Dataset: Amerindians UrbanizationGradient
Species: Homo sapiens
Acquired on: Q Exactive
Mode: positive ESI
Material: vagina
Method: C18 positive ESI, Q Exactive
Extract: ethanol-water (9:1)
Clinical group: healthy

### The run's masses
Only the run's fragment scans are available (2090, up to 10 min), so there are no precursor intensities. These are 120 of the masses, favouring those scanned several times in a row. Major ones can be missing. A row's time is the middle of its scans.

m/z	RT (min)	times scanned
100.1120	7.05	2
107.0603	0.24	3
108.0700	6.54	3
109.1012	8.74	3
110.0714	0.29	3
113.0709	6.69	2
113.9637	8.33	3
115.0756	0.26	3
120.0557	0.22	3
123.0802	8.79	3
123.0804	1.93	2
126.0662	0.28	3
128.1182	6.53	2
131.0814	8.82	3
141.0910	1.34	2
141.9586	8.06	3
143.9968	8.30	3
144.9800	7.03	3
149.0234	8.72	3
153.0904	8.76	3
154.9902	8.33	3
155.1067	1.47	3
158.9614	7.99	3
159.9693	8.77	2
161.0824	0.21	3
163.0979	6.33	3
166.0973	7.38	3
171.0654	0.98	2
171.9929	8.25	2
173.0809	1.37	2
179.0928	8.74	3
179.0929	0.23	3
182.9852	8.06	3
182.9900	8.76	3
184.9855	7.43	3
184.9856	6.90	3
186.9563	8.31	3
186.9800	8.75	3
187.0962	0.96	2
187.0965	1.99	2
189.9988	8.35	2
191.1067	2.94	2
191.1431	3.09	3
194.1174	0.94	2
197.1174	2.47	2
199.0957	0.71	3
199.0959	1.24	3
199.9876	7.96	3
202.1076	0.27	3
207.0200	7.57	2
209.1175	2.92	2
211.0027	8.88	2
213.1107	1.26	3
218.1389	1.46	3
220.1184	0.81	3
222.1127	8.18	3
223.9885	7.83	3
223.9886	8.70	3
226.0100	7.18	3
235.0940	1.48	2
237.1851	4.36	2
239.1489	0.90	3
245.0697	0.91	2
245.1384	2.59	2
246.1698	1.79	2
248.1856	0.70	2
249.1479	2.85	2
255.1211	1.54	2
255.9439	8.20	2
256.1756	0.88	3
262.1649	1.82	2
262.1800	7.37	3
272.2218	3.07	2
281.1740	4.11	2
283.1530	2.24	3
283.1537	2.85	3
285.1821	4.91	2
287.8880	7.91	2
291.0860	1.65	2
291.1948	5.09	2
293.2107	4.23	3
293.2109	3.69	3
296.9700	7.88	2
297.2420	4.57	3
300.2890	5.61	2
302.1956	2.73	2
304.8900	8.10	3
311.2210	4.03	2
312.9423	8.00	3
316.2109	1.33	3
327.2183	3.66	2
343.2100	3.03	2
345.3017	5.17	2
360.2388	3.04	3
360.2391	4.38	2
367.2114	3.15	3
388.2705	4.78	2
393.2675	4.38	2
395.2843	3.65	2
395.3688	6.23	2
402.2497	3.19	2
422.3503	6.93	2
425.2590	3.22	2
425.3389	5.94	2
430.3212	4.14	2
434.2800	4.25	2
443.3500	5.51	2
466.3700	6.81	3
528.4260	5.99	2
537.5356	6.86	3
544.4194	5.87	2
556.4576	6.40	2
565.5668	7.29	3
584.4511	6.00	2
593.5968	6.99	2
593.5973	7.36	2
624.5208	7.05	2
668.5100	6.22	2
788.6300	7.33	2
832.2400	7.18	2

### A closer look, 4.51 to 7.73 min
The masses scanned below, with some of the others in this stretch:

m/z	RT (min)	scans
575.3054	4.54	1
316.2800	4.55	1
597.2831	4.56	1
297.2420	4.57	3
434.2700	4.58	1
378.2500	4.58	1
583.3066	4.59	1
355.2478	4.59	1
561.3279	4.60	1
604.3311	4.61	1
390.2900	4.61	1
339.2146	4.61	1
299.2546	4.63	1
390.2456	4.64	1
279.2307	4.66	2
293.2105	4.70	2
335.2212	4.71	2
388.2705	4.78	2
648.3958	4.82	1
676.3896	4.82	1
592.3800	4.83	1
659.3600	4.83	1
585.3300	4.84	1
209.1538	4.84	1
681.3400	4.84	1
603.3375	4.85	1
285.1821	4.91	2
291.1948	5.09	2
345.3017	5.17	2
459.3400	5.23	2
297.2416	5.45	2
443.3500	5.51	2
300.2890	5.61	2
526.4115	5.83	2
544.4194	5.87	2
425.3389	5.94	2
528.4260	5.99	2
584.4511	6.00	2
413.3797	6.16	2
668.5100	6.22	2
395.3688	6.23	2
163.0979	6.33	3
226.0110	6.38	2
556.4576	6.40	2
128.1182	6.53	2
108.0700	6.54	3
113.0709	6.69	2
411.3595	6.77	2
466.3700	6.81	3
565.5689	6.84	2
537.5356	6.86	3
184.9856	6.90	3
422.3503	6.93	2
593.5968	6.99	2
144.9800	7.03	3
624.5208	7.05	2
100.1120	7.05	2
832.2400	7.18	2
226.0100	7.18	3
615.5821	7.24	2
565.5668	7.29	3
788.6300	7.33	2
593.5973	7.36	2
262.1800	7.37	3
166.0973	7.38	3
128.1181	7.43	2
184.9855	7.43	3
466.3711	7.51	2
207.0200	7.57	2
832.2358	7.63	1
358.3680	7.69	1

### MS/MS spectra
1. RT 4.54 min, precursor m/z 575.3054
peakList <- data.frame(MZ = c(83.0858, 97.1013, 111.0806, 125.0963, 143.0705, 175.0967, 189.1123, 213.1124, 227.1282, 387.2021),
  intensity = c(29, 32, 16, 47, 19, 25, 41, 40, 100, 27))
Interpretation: Best ion formula, uncertain: C28H47O12+.
Fragment ions: 387.2021 C19H31O8+; 227.1282 C12H19O4+; 213.1124 C11H17O4+; 189.1123 C9H17O4+; 175.0967 C8H15O4+; 143.0705 C7H11O3+; 111.0806 C7H11O+; 97.1013 C7H13+; 83.0858 C6H11+

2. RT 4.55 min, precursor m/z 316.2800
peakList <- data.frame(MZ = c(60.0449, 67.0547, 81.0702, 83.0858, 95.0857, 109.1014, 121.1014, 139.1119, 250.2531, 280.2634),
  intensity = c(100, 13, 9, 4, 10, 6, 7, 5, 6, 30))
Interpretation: Small ions: 109.1014 C8H13+, 95.0857 C7H11+, 81.0702 C6H9+, 67.0547 C5H7+, 60.0449 C2H6NO+.

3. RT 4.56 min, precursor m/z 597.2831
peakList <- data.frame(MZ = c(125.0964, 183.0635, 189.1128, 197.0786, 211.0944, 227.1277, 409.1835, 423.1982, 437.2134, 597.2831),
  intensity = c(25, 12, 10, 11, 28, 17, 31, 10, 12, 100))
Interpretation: Not annotated.

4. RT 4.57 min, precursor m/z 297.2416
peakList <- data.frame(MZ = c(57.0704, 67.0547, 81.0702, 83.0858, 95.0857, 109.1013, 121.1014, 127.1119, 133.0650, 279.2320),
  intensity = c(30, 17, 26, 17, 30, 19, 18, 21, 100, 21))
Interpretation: Ion formula C18H33O3+; adduct and structure open. This scan alone may not settle the call. (p = 0.93).
Fragment ions: 279.2320 C18H31O2+; 133.0650 C9H9O+; 127.1119 C8H15O+; 109.1013 C8H13+; 95.0857 C7H11+; 83.0858 C6H11+; 81.0702 C6H9+; 67.0547 C5H7+; 57.0704 C4H9+

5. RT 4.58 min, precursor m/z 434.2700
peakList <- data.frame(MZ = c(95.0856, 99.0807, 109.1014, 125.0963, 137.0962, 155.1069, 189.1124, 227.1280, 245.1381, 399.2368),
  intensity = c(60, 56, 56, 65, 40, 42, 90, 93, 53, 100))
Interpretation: Small ions: 109.1014 C8H13+, 95.0856 C7H11+.

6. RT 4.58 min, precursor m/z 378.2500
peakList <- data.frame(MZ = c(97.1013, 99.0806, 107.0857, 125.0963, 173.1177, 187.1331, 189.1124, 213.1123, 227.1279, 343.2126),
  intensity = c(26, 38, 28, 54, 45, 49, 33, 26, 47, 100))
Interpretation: Best ion formula, uncertain: C18H36NO7+. (p = 0.70).
Fragment ions: 343.2126 C18H31O6+; 189.1124 C9H17O4+; 187.1331 C10H19O3+; 173.1177 C9H17O3+; 107.0857 C8H11+; 99.0806 C6H11O+; 97.1013 C7H13+

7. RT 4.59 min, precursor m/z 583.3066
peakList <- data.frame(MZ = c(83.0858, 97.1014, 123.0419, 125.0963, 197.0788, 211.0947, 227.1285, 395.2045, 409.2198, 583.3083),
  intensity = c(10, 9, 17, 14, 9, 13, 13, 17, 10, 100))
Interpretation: Best ion formula, uncertain: C28H48NaO11+. (p = 0.57).
Fragment ions: 583.3083 C28H48NaO11+ (precursor); 409.2198 C20H34NaO7+; 395.2045 C19H32NaO7+; 227.1285 C12H19O4+; 211.0947 C9H16NaO4+; 197.0788 C8H14NaO4+; 123.0419 C5H8NaO2+; 97.1014 C7H13+; 83.0858 C6H11+

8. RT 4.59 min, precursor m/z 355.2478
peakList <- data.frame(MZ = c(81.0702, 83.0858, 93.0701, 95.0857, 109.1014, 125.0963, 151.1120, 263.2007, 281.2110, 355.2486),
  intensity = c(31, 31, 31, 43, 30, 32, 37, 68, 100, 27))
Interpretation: C20H35O5+; most likely C20H34O5 as [M+H]+. No structure assigned. (p = 0.80).
Fragment ions: 355.2486 C20H35O5+ (precursor); 281.2110 C17H29O3+; 263.2007 C17H27O2+; 151.1120 C10H15O+; 109.1014 C8H13+; 95.0857 C7H11+; 93.0701 C7H9+; 83.0858 C6H11+; 81.0702 C6H9+

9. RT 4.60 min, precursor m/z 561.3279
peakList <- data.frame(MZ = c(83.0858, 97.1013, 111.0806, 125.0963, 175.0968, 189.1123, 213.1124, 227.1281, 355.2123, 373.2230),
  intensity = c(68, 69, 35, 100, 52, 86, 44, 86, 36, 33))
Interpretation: Best ion formula, uncertain: C28H49O11+.
Fragment ions: 373.2230 C19H33O7+; 355.2123 C19H31O6+; 227.1281 C12H19O4+; 213.1124 C11H17O4+; 189.1123 C9H17O4+; 175.0968 C8H15O4+; 111.0806 C7H11O+; 97.1013 C7H13+; 83.0858 C6H11+

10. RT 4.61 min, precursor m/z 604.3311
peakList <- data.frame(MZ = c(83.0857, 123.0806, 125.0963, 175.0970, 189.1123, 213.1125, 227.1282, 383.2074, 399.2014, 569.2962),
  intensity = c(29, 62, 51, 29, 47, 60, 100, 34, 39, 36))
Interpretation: Candidate ion formulas, none certain: C29H50NO12+ 0.20. Losses from the precursor: H2O + NH3 to 569.2962. Small ions: 83.0857 C6H11+.

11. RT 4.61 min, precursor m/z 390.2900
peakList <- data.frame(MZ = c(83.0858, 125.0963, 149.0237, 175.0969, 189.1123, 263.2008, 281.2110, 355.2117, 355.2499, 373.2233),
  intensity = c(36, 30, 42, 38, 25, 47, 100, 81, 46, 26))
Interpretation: Small ions: 83.0858 C6H11+.

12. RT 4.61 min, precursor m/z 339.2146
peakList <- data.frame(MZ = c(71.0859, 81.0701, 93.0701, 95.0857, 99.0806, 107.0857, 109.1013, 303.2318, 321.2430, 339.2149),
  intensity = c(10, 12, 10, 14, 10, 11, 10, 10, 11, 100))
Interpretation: Best ion formula, uncertain: C19H31O5+. This scan alone may not settle the call. (p = 0.85).
Fragment ions: 339.2149 C19H31O5+ (precursor); 109.1013 C8H13+; 107.0857 C8H11+; 99.0806 C6H11O+; 95.0857 C7H11+; 93.0701 C7H9+; 81.0701 C6H9+; 71.0859 C5H11+

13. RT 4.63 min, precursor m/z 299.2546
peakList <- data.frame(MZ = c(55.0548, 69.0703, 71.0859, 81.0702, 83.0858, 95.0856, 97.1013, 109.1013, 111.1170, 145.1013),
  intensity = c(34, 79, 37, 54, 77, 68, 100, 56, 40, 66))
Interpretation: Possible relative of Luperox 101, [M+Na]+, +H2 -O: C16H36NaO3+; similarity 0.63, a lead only. Small ions: 97.1013 C7H13+, 95.0856 C7H11+, 83.0858 C6H11+, 81.0702 C6H9+, 71.0859 C5H11+, 69.0703 C5H9+, 55.0548 C4H7+.

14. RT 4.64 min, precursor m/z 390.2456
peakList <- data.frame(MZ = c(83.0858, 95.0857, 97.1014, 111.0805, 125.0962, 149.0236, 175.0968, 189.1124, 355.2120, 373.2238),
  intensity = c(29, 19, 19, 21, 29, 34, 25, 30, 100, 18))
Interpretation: Small ions: 97.1014 C7H13+, 95.0857 C7H11+, 83.0858 C6H11+.

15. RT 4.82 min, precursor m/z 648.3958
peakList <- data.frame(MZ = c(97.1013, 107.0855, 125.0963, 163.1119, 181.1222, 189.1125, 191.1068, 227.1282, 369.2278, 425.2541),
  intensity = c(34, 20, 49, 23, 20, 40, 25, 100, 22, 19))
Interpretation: Best ion formula, uncertain: C32H58NO12+. (p = 0.52).
Fragment ions: 425.2541 C23H37O7+; 369.2278 C20H33O6+; 227.1282 C12H19O4+; 191.1068 C12H15O2+; 189.1125 C9H17O4+; 181.1222 C11H17O2+; 163.1119 C11H15O+; 107.0855 C8H11+; 97.1013 C7H13+

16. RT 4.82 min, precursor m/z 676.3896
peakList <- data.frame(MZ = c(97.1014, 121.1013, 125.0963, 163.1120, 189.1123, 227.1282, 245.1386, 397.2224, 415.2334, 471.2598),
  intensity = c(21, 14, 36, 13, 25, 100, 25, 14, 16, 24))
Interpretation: C33H58NO13+; most likely C33H54O13 as [M+NH4]+. No structure assigned. This scan alone may not settle the call. (p = 0.74).
Fragment ions: 471.2598 C24H39O9+; 415.2334 C21H35O8+; 397.2224 C21H33O7+; 245.1386 C12H21O5+; 227.1282 C12H19O4+; 189.1123 C9H17O4+; 163.1120 C11H15O+; 97.1014 C7H13+

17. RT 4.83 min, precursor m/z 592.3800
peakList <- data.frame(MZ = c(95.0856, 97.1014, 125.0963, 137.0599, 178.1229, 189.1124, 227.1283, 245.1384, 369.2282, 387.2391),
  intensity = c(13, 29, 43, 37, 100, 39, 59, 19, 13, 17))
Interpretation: Small ions: 97.1014 C7H13+, 95.0856 C7H11+.

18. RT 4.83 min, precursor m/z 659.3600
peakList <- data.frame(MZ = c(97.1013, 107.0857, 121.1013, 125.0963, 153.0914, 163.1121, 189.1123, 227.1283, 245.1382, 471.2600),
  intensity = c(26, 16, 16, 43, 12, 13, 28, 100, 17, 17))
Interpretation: Candidate ion formulas, none certain: C33H55O13+ 0.13; C40H51O8+ 0.11. Small ions: 163.1121 C11H15O+, 107.0857 C8H11+, 97.1013 C7H13+.

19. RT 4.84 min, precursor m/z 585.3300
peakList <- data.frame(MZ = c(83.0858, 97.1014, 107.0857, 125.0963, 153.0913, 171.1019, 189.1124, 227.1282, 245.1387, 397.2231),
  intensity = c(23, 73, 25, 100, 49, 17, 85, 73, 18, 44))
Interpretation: Best ion formula, uncertain: C30H49O11+.
Fragment ions: 397.2231 C21H33O7+; 245.1387 C12H21O5+; 227.1282 C12H19O4+; 189.1124 C9H17O4+; 171.1019 C9H15O3+; 153.0913 C9H13O2+; 107.0857 C8H11+; 97.1014 C7H13+; 83.0858 C6H11+

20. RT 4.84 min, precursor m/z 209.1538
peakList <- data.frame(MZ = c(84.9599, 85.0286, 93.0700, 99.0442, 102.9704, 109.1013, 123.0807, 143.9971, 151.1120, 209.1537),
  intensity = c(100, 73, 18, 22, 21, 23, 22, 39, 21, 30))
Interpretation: C13H21O2+; most likely C13H20O2 as [M+H]+. No structure assigned. (p = 0.87).
Fragment ions: 209.1537 C13H21O2+ (precursor); 151.1120 C10H15O+; 109.1013 C8H13+; 99.0442 C5H7O2+; 93.0700 C7H9+; 85.0286 C4H5O2+

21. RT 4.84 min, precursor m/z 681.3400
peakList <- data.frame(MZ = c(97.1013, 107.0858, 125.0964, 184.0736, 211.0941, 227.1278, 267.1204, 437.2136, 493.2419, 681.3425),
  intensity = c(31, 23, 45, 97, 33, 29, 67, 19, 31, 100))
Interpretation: Small ions: 107.0858 C8H11+, 97.1013 C7H13+.

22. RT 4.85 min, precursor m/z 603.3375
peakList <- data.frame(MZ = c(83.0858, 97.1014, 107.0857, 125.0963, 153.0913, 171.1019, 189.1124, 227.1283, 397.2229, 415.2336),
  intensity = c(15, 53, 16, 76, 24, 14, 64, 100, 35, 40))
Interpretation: Best ion formula, uncertain: C30H51O12+.
Fragment ions: 415.2336 C21H35O8+; 397.2229 C21H33O7+; 227.1283 C12H19O4+; 189.1124 C9H17O4+; 171.1019 C9H15O3+; 153.0913 C9H13O2+; 107.0857 C8H11+; 97.1014 C7H13+; 83.0858 C6H11+

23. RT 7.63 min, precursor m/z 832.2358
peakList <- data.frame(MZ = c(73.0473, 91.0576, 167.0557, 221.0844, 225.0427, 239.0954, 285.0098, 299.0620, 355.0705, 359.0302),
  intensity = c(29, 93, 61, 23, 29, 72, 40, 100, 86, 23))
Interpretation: Likely siloxane background ion. (p = 0.95)

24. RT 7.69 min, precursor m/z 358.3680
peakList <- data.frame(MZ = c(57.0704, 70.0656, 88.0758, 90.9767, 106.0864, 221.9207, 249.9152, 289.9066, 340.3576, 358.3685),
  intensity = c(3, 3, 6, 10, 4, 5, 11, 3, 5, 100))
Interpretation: Ion formula C22H48NO2+; adduct and structure open.

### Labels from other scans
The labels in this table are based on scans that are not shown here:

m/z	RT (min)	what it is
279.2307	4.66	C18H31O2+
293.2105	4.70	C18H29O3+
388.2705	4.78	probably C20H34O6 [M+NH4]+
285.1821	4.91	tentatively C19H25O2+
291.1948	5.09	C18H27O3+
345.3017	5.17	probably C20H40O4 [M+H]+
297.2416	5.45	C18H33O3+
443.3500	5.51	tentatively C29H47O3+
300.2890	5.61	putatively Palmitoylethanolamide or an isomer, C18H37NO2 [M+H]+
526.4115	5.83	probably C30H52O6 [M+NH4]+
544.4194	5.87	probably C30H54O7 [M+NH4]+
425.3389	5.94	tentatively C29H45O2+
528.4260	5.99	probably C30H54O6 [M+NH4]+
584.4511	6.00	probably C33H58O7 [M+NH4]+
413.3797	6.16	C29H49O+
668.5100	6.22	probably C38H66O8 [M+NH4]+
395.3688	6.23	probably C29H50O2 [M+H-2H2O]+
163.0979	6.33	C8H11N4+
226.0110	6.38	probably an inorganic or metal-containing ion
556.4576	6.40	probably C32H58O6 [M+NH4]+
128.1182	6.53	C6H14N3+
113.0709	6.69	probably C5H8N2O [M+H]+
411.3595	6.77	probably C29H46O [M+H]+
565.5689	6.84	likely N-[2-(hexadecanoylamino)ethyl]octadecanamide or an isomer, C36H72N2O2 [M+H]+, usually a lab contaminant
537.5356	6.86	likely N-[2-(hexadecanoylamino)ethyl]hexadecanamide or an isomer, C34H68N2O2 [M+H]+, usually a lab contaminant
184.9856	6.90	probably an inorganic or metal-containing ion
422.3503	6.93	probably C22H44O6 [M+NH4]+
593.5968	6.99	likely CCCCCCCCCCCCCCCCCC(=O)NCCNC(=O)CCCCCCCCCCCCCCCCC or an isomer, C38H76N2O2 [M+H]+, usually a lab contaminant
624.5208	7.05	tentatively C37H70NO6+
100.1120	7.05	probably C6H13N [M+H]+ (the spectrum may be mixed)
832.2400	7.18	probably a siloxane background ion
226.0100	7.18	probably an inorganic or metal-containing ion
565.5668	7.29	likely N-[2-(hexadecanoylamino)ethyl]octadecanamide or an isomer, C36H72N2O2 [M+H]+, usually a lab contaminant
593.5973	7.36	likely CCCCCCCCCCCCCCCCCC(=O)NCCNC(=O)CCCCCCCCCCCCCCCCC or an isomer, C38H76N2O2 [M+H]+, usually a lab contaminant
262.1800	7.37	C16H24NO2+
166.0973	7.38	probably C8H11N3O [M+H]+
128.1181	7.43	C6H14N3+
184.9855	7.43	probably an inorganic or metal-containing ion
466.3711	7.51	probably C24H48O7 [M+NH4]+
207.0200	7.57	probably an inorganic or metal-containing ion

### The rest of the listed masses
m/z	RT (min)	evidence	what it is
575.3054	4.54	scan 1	tentatively C28H47O12+
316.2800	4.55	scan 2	unknown
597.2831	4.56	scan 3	unknown
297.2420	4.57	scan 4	probably C18H33O3+
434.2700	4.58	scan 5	unknown
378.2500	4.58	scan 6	tentatively C18H36NO7+
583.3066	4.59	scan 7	tentatively C28H48NaO11+
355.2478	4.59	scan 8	probably C20H34O5 [M+H]+
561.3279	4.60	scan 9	tentatively C28H49O11+
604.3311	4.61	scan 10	unknown
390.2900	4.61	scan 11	unknown
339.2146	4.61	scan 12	tentatively C19H31O5+
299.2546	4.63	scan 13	unknown
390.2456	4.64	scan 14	unknown
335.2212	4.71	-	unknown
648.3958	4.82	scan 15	tentatively C32H58NO12+
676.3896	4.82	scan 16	probably C33H54O13 [M+NH4]+
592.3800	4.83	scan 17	unknown
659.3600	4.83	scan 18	unknown
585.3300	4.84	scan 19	tentatively C30H49O11+
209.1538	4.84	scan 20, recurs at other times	probably C13H20O2 [M+H]+ (perhaps background, or a peak's tail)
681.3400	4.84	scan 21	unknown
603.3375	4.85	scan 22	tentatively C30H51O12+
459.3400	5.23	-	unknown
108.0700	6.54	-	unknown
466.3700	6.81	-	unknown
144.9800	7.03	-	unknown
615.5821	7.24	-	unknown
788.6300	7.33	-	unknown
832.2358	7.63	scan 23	probably a siloxane background ion
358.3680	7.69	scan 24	probably C22H48NO2+